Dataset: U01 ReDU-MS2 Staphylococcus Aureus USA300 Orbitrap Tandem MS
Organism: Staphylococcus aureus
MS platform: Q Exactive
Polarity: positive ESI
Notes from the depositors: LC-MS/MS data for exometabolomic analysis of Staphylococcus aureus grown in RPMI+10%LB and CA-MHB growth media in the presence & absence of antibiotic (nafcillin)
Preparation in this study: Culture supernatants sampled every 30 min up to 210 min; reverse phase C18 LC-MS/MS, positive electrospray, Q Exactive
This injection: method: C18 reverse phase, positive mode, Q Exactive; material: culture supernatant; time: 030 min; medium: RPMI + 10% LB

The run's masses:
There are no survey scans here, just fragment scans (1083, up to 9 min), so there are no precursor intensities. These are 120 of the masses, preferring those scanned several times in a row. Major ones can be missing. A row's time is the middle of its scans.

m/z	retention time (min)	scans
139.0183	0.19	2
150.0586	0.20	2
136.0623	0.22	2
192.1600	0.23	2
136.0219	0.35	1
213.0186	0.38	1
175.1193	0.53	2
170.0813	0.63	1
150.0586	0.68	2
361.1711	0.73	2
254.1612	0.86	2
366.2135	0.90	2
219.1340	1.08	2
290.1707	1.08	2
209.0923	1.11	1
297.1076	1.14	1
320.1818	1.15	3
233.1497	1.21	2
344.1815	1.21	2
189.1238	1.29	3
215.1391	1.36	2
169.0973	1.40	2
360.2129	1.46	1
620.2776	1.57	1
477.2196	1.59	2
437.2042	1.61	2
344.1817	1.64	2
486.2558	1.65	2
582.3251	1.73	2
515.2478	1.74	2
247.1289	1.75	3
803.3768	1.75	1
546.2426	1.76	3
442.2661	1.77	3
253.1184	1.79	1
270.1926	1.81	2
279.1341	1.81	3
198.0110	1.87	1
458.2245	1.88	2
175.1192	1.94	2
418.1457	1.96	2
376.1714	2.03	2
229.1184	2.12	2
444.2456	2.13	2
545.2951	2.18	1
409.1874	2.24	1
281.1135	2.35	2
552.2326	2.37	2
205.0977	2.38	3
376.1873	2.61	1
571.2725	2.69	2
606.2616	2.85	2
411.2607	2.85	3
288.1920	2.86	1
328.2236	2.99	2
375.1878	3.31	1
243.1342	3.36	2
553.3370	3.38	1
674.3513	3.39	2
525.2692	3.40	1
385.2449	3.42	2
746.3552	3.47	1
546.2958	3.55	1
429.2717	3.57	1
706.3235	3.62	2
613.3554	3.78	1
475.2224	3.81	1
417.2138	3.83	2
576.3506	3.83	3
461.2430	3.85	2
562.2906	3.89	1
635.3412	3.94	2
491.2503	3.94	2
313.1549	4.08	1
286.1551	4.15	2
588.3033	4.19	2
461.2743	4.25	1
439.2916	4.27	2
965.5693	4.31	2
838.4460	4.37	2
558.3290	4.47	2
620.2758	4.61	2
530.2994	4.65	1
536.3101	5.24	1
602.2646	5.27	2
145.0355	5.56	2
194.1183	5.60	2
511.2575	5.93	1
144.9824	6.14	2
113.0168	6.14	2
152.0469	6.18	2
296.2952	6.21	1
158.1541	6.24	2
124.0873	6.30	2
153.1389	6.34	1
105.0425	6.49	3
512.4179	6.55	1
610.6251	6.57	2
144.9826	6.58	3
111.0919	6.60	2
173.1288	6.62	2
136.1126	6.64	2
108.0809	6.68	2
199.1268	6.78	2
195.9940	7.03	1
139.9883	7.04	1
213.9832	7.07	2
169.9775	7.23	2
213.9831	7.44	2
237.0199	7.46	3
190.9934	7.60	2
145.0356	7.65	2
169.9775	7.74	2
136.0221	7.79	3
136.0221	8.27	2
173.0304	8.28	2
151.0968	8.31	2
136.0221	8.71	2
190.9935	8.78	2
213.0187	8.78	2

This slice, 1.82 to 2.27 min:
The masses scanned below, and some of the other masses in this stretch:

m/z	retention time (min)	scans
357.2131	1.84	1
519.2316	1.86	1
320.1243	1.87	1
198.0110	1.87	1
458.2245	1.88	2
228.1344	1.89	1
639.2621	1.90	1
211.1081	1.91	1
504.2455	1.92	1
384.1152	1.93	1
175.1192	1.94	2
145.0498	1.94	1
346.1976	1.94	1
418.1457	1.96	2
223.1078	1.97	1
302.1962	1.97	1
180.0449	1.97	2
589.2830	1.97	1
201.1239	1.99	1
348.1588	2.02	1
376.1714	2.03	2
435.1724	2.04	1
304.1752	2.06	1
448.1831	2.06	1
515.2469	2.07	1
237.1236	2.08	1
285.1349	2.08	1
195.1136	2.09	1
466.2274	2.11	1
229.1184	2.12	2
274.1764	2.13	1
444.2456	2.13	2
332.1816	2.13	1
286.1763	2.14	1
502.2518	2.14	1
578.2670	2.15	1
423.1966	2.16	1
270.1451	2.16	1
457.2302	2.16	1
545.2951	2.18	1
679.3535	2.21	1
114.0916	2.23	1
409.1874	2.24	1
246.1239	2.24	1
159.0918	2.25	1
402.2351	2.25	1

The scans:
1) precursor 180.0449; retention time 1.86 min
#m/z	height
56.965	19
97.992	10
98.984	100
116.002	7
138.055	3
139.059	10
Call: Reads as calcium adduct ion (CaC6H10N3O+). A better scan would help confirm this.

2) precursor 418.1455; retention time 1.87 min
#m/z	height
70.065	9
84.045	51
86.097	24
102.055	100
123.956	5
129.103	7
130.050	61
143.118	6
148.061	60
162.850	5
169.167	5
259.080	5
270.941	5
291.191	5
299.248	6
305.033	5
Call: Likely formula C16H23N3O10 ([M+H]+, ion C16H24N3O10+).
Peak formulas, by exact mass: 70.065 C4H8N+; 84.045 C4H6NO+; 86.097 C5H12N+; 102.055 C4H8NO2+; 129.103 C6H13N2O+; 130.050 C5H8NO3+; 143.118 C7H15N2O+; 148.061 C5H10NO4+

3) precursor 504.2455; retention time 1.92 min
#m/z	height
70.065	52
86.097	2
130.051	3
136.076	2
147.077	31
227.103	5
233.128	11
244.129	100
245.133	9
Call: Composition C24H34N5O7+; not identified further. Likely class: Polypeptides.
Peak formulas, by exact mass: 70.065 C4H8N+; 147.077 C5H11N2O3+; 227.103 C10H15N2O4+; 233.128 C13H17N2O2+; 244.129 C10H18N3O4+

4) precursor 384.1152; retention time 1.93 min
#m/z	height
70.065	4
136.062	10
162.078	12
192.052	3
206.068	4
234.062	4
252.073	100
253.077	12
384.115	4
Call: Putatively S-N6-succinyladenosine (C14H17N5O8, [M+H]+): n1cn(C2OC(CO)C(O)C2O)c2ncnc(NC(CC(=O)O)C(=O)O)c12. Class: Nucleosides, nucleotides, and analogues / Purine nucleosides.
Peak formulas, by exact mass: 136.062 C5H6N5+ protonated adenine; 162.078 C7H8N5+; 192.052 C7H6N5O2+ loss of C7H12O6; 206.068 C8H8N5O2+ loss of C6H10O6; 252.073 C9H10N5O4+ from *n1cnc2c(NC(CC(=O)O)C(=O)O)ncnc21; 384.115 precursor

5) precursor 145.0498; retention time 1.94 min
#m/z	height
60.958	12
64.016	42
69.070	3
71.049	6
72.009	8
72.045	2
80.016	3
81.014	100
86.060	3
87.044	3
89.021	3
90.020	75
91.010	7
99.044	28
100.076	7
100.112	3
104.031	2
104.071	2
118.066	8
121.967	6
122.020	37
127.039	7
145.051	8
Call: Composition C6H9O4+; not identified further. Much of the strong signal is not assigned to this ion.

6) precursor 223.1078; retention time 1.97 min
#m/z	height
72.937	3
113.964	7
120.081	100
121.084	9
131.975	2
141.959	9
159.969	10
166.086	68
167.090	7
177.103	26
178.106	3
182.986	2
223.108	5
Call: Neutral formula C11H14N2O3 ([M+H]+); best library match Glycyl-L-phenylalanine, SMILES NCC(=O)NC(Cc1ccccc1)C(=O)O.
Peak formulas, by exact mass: 120.081 C8H10N+ phenylalanine immonium; 166.086 C9H12NO2+ from *NC(Cc1ccccc1)C(=O)O; 177.103 C10H13N2O+ loss of CH2O2; 223.108 precursor

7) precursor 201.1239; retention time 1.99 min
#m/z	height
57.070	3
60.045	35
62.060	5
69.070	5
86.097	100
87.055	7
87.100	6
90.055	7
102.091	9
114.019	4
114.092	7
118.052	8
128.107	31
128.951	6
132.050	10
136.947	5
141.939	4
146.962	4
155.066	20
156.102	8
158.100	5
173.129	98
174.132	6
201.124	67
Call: Composition C9H17N2O3+; not identified further.
Peak formulas, by exact mass: 60.045 C2H6NO+ loss of C7H11NO2; 62.060 C2H8NO+ loss of C7H9NO2; 69.070 C5H9+ loss of C4H8N2O3; 86.097 C5H12N+ loss of C4H5NO3; 87.055 C3H7N2O+ loss of C6H10O2; 90.055 C3H8NO2+ loss of C6H9NO; 102.091 C5H12NO+ loss of C4H5NO2; 114.019 C4H4NO3+ loss of C5H13N; 114.092 C6H12NO+ loss of C3H5NO2; 128.107 C7H14NO+ loss of C2H3NO2; 156.102 C8H14NO2+ loss of CH3NO; 173.129 C8H17N2O2+ loss of CO; 201.124 precursor
Ranked candidates: CC(C)CC1N=C(O)C(CO)N=C1O as [M+H]+, p=0.07; Cyclo-(Ile-Ser), CCC(C)C1NC(=O)C(CO)NC1=O as [M+H]+, p=0.07; Ser-Ile, CCC(C)C(NC(=O)C(N)CO)C(=O)O as [M+H-H2O]+, p=0.04; other, p=0.82

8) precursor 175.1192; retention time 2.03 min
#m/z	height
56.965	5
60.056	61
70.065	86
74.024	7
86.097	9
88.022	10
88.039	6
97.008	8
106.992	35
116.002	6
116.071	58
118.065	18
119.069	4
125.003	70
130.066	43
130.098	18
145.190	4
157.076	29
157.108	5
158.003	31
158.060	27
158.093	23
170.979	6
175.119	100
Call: Likely Arginine, NC(N)=NCCCC(N)C(=O)O (C6H14N4O2, [M+H]+).

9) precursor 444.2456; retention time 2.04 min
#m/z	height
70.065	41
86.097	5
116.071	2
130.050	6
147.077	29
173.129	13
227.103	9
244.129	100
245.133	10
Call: Likely formula C19H33N5O7 ([M+H]+, ion C19H34N5O7+).
Peak formulas, by exact mass: 70.065 C4H8N+; 86.097 C5H12N+; 130.050 C5H8NO3+; 147.077 C5H11N2O3+; 173.129 C8H17N2O2+; 227.103 C10H15N2O4+; 244.129 C10H18N3O4+

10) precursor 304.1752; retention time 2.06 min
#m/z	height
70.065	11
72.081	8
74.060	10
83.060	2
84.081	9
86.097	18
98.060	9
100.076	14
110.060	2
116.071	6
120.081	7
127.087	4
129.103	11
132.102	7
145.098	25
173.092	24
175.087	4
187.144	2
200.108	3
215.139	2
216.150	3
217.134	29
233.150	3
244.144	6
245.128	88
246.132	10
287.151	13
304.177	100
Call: Ion formula probably C15H22N5O2+.
Peak formulas, by exact mass: 70.065 C4H8N+; 72.081 C4H10N+; 74.060 C3H8NO+; 84.081 C5H10N+; 86.097 C5H12N+; 98.060 C5H8NO+; 100.076 C5H10NO+; 116.071 C5H10NO2+ loss of C10H12N4; 120.081 C8H10N+ loss of C7H12N4O2; 127.087 C6H11N2O+ loss of C9H11N3O; 129.103 C6H13N2O+ loss of C9H9N3O; 132.102 C6H14NO2+ loss of C9H8N4; 145.098 C6H13N2O2+ loss of C9H9N3; 217.134 C13H17N2O+ loss of C2H5N3O; 244.144 C14H18N3O+ loss of CH4N2O; 245.128 C14H17N2O2+ loss of CH5N3; 287.151 C15H19N4O2+ loss of NH3; 304.177 precursor

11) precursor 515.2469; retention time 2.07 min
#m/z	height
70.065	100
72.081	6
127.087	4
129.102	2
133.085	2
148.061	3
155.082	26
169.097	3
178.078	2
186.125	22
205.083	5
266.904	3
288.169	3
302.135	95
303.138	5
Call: Likely formula C21H34N6O9 ([M+H]+, ion C21H35N6O9+). Likely class: Carboxylic acids and derivatives.
Peak formulas, by exact mass: 70.065 C4H8N+; 72.081 C4H10N+; 155.082 C7H11N2O2+; 186.125 C8H16N3O2+; 205.083 C7H13N2O5+; 302.135 C12H20N3O6+
Ranked candidates for C21H34N6O9 [M+H]+: CC(C)C(NC(=O)C(N)CC(N)=O)C(=O)N1CCCC1C(=O)NCC(=O)NC(CCC(=O)O)C(=O)O (in silico), p=0.21; other, p=0.79

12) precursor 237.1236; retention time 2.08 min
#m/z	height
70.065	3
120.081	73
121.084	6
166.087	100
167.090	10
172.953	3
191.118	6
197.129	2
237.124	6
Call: Likely formula C12H16N2O3 ([M+H]+, ion C12H17N2O3+). Likely class: Carboxylic acids and derivatives.
Peak formulas, by exact mass: 120.081 C8H10N+ loss of C4H7NO3; 166.087 C9H12NO2+ loss of C3H5NO; 191.118 C11H15N2O+ loss of CH2O2; 237.124 precursor
Ranked candidates for C12H16N2O3 [M+H]+: Ala-phe, CC(N)C(=O)NC(Cc1ccccc1)C(=O)O, p=0.30; other, p=0.70

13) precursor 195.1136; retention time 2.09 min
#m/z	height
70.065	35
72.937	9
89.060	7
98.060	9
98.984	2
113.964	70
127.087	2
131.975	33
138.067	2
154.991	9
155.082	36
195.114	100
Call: Composition C10H15N2O2+; not identified further. May be an in-source fragment.

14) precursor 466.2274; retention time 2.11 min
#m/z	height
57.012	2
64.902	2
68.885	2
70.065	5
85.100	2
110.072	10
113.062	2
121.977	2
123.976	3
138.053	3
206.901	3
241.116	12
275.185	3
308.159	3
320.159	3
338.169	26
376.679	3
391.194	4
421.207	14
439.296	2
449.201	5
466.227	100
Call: Appears at about the same time as scan 9, and the two masses fit one molecule, C19H33N5O7, as [M+H]+ there and [M+Na]+ here. That would make the ion C19H33N5NaO7+.
Peak formulas, by exact mass: 70.065 C4H8N+; 110.072 C5H8N3+; 138.053 C5H9NNaO2+; 241.116 C9H18N2NaO4+; 275.185 C13H24N4NaO+ loss of C6H9NO6; 308.159 C13H23N3NaO4+ loss of C6H10N2O3; 320.159 C14H23N3NaO4+ loss of C5H10N2O3; 421.207 C18H30N4NaO6+ loss of CH3NO; 449.201 C19H30N4NaO7+ loss of NH3; 466.227 precursor

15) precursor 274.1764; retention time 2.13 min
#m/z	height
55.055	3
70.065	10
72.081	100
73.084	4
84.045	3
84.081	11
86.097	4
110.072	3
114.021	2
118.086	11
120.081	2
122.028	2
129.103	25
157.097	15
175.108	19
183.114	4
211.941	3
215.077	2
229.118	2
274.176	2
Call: Likely formula C12H23N3O4 ([M+H]+, ion C12H24N3O4+).
Peak formulas, by exact mass: 70.065 C4H8N+; 72.081 C4H10N+; 84.081 C5H10N+ loss of C7H14N2O4; 86.097 C5H12N+ loss of C7H12N2O4; 118.086 C5H12NO2+ loss of C7H12N2O2; 129.103 C6H13N2O+ loss of C6H11NO3; 157.097 C7H13N2O2+ loss of C5H11NO2; 175.108 C7H15N2O3+ loss of C5H9NO; 274.176 precursor
Ranked candidates for C12H23N3O4 [M+H]+: Val-Gly-Val, CC(C)C(N)C(=O)NCC(=O)NC(C(=O)O)C(C)C, p=0.39; Gly-Val-Val, CC(C)C(NC(=O)C(NC(=O)CN)C(C)C)C(=O)O, p=0.04; other, p=0.57

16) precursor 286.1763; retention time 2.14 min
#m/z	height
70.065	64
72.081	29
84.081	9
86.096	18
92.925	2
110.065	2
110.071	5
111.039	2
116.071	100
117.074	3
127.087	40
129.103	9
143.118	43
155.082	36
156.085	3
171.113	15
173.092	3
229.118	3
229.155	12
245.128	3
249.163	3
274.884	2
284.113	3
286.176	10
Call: Likely formula C13H23N3O4 ([M+H]+, ion C13H24N3O4+). Likely class: Carboxylic acids and derivatives.
Peak formulas, by exact mass: 70.065 C4H8N+; 72.081 C4H10N+; 84.081 C5H10N+; 86.096 C5H12N+; 110.071 C5H8N3+ loss of C8H16O4; 116.071 C5H10NO2+ loss of C8H14N2O2; 127.087 C6H11N2O+ loss of C7H13NO3; 129.103 C6H13N2O+ loss of C7H11NO3; 143.118 C7H15N2O+ loss of C6H9NO3; 155.082 C7H11N2O2+ loss of C6H13NO2; 171.113 C8H15N2O2+ loss of C5H9NO2; 229.155 C11H21N2O3+ loss of C2H3NO; 286.176 precursor
Ranked candidates for C13H23N3O4 [M+H]+: Ala-Val-Pro, CC(N)C(=O)NC(C(=O)N1CCCC1C(=O)O)C(C)C, p=0.51; Val-Ala-Pro, CC(NC(=O)C(N)C(C)C)C(=O)N1CCCC1C(=O)O, p=0.04; CC(C)CC(N)C(=O)NCC(=O)N1CCCC1C(=O)O, p=0.04; other, p=0.41

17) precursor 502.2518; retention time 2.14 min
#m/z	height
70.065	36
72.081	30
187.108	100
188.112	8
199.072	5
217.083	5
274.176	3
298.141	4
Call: Likely formula C21H35N5O9 ([M+H]+, ion C21H36N5O9+). Likely class: Polypeptides.
Peak formulas, by exact mass: 70.065 C4H8N+; 72.081 C4H10N+; 187.108 C8H15N2O3+; 199.072 C8H11N2O4+; 217.083 C8H13N2O5+; 298.141 C13H20N3O5+

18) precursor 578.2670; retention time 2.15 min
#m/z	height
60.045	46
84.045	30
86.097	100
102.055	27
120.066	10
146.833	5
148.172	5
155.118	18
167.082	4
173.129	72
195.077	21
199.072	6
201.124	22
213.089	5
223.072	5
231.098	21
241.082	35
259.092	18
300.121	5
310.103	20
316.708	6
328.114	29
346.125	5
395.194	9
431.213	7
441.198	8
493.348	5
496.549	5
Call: Likely formula C23H39N5O12 ([M+H]+, ion C23H40N5O12+). Likely class: Polypeptides.
Peak formulas, by exact mass: 60.045 C2H6NO+; 84.045 C4H6NO+; 86.097 C5H12N+; 102.055 C4H8NO2+; 120.066 C4H10NO3+; 155.118 C8H15N2O+; 167.082 C8H11N2O2+; 173.129 C8H17N2O2+; 195.077 C9H11N2O3+; 199.072 C8H11N2O4+; 201.124 C9H17N2O3+; 223.072 C10H11N2O4+; 231.098 C9H15N2O5+; 241.082 C10H13N2O5+; 259.092 C10H15N2O6+; 310.103 C13H16N3O6+; 328.114 C13H18N3O7+; 346.125 C13H20N3O8+; 395.194 C18H27N4O6+ loss of C5H13NO6
Ranked candidates for C23H39N5O12 [M+H]+: CCC(C)C(NC(=O)C(CO)NC(=O)C(CCC(=O)O)NC(=O)C(N)CCC(=O)O)C(=O)NC(C(=O)O)C(C)O (in silico), p=0.10; other, p=0.90

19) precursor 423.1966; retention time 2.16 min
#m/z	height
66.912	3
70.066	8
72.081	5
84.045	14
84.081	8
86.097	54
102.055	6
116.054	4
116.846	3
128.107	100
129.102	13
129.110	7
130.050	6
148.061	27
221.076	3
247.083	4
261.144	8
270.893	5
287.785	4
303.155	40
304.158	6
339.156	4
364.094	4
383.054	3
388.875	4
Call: [M+H]+ of C17H30N2O10; a weak lead is N-Fructosyl isoleucylglutamate, CCC(C)C(NCC1(O)OCC(O)C(O)C1O)C(=O)NC(CCC(=O)O)C(=O)O or something close to it. Likely class: Carboxylic acids and derivatives.
Peak formulas, by exact mass: 70.066 C4H8N+; 72.081 C4H10N+; 84.045 C4H6NO+; 84.081 C5H10N+; 86.097 C5H12N+; 102.055 C4H8NO2+; 128.107 C7H14NO+; 129.102 C6H13N2O+; 130.050 C5H8NO3+; 148.061 C5H10NO4+; 261.144 C11H21N2O5+ loss of C6H10O5; 303.155 C13H23N2O6+ loss of C4H8O4; 339.156 C16H23N2O6+
Ranked candidates for C17H30N2O10 [M+H]+: N-Fructosyl isoleucylglutamate, CCC(C)C(NCC1(O)OCC(O)C(O)C1O)C(=O)NC(CCC(=O)O)C(=O)O, p=0.17; other, p=0.83

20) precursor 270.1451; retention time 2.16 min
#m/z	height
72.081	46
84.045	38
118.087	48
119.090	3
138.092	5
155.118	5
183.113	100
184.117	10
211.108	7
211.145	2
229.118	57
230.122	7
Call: Ion formula probably C12H20N3O4+.
Peak formulas, by exact mass: 72.081 C4H10N+ loss of C8H10N2O4; 84.045 C4H6NO+ loss of C8H14N2O3; 118.087 C5H12NO2+ loss of C7H8N2O2; 138.092 C8H12NO+ loss of C4H8N2O3; 155.118 C8H15N2O+ loss of C4H5NO3; 183.113 C9H15N2O2+ loss of C3H5NO2; 211.108 C10H15N2O3+ loss of C2H5NO; 229.118 C10H17N2O4+ loss of C2H3N

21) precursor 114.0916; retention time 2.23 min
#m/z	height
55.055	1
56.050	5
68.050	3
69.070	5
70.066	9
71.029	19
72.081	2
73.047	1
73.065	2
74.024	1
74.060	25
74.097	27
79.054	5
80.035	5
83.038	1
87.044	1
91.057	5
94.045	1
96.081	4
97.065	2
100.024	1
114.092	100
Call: Likely formula C6H11NO ([M+H]+, ion C6H12NO+).
Peak formulas, by exact mass: 56.050 C3H6N+ loss of C3H6O; 68.050 C4H6N+ loss of C2H6O; 69.070 C5H9+ loss of CH3NO; 70.066 C4H8N+ loss of C2H4O; 72.081 C4H10N+ loss of C2H2O; 73.065 C4H9O+ loss of C2H3N; 74.060 C3H8NO+ loss of C3H4; 79.054 C6H7+ loss of H2O + NH3; 96.081 C6H10N+ loss of H2O; 97.065 C6H9O+ loss of NH3; 114.092 precursor

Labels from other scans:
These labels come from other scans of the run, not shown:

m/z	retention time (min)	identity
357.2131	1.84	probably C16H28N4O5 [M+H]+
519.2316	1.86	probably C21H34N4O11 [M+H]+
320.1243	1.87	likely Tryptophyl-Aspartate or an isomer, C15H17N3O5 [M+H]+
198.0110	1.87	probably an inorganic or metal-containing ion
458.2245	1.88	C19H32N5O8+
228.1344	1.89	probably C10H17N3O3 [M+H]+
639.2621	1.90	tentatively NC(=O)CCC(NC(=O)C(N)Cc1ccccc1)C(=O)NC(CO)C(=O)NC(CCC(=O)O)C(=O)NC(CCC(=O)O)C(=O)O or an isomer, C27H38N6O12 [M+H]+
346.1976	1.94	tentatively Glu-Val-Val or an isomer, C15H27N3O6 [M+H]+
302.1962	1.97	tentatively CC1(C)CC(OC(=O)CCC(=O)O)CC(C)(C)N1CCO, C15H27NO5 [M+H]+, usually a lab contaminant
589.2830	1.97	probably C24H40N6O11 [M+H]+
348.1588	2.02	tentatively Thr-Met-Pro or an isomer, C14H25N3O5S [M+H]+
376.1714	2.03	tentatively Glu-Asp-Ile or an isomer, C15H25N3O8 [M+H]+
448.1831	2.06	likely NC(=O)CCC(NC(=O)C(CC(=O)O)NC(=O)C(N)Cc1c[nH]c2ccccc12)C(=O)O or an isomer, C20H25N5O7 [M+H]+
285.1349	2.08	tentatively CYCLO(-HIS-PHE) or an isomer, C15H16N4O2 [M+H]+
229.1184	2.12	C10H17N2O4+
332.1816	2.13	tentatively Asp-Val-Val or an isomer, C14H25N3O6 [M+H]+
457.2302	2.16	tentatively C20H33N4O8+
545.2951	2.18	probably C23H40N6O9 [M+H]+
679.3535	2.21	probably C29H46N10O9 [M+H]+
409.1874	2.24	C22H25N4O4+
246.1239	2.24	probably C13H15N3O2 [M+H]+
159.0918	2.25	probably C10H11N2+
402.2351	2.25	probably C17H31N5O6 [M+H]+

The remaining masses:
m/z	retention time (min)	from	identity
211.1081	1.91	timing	probably [M+H-NH3]+ of the molecule that gives 228.1344 (C10H17N3O3)
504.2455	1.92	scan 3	C24H34N5O7+
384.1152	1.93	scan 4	putatively S-N6-succinyladenosine, C14H17N5O8 [M+H]+
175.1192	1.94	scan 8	likely Arginine, C6H14N4O2 [M+H]+
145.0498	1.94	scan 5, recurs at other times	probably C6H9O4+ (the spectrum may be mixed) (perhaps background, or a peak's tail)
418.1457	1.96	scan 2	probably C16H23N3O10 [M+H]+
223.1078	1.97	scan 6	putatively Glycyl-L-phenylalanine, C11H14N2O3 [M+H]+
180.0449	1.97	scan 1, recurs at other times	probably a calcium adduct ion (perhaps background, or a peak's tail)
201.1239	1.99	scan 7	C9H17N2O3+
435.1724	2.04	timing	probably [M+NH4]+ of the molecule that gives 418.1457 (C16H23N3O10)
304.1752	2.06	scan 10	tentatively C15H22N5O2+
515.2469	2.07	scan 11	probably C21H34N6O9 [M+H]+
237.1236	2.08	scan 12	probably C12H16N2O3 [M+H]+
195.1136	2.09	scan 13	probably C10H15N2O2+
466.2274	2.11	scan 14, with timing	probably [M+Na]+ of the molecule that gives 444.2456 (C19H33N5O7)
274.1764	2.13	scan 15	probably C12H23N3O4 [M+H]+
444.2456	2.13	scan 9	probably C19H33N5O7 [M+H]+
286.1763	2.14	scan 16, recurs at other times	probably C13H23N3O4 [M+H]+ (perhaps background, or a peak's tail)
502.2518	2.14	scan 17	probably C21H35N5O9 [M+H]+
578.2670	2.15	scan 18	probably C23H39N5O12 [M+H]+
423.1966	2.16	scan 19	tentatively N-Fructosyl isoleucylglutamate or an isomer, C17H30N2O10 [M+H]+
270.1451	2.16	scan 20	tentatively C12H20N3O4+
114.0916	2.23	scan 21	probably C6H11NO [M+H]+

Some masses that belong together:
- At 1.89 min, 2 masses probably come from one molecule, C10H17N3O3: 228.1344 [M+H]+ and 211.1081 [M+H-NH3]+.
- At 1.96 min, 2 masses probably come from one molecule, C16H23N3O10: 418.1457 [M+H]+ and 435.1724 [M+NH4]+.
- At 2.13 min, 2 masses probably come from one molecule, C19H33N5O7: 444.2456 [M+H]+ and 466.2274 [M+Na]+.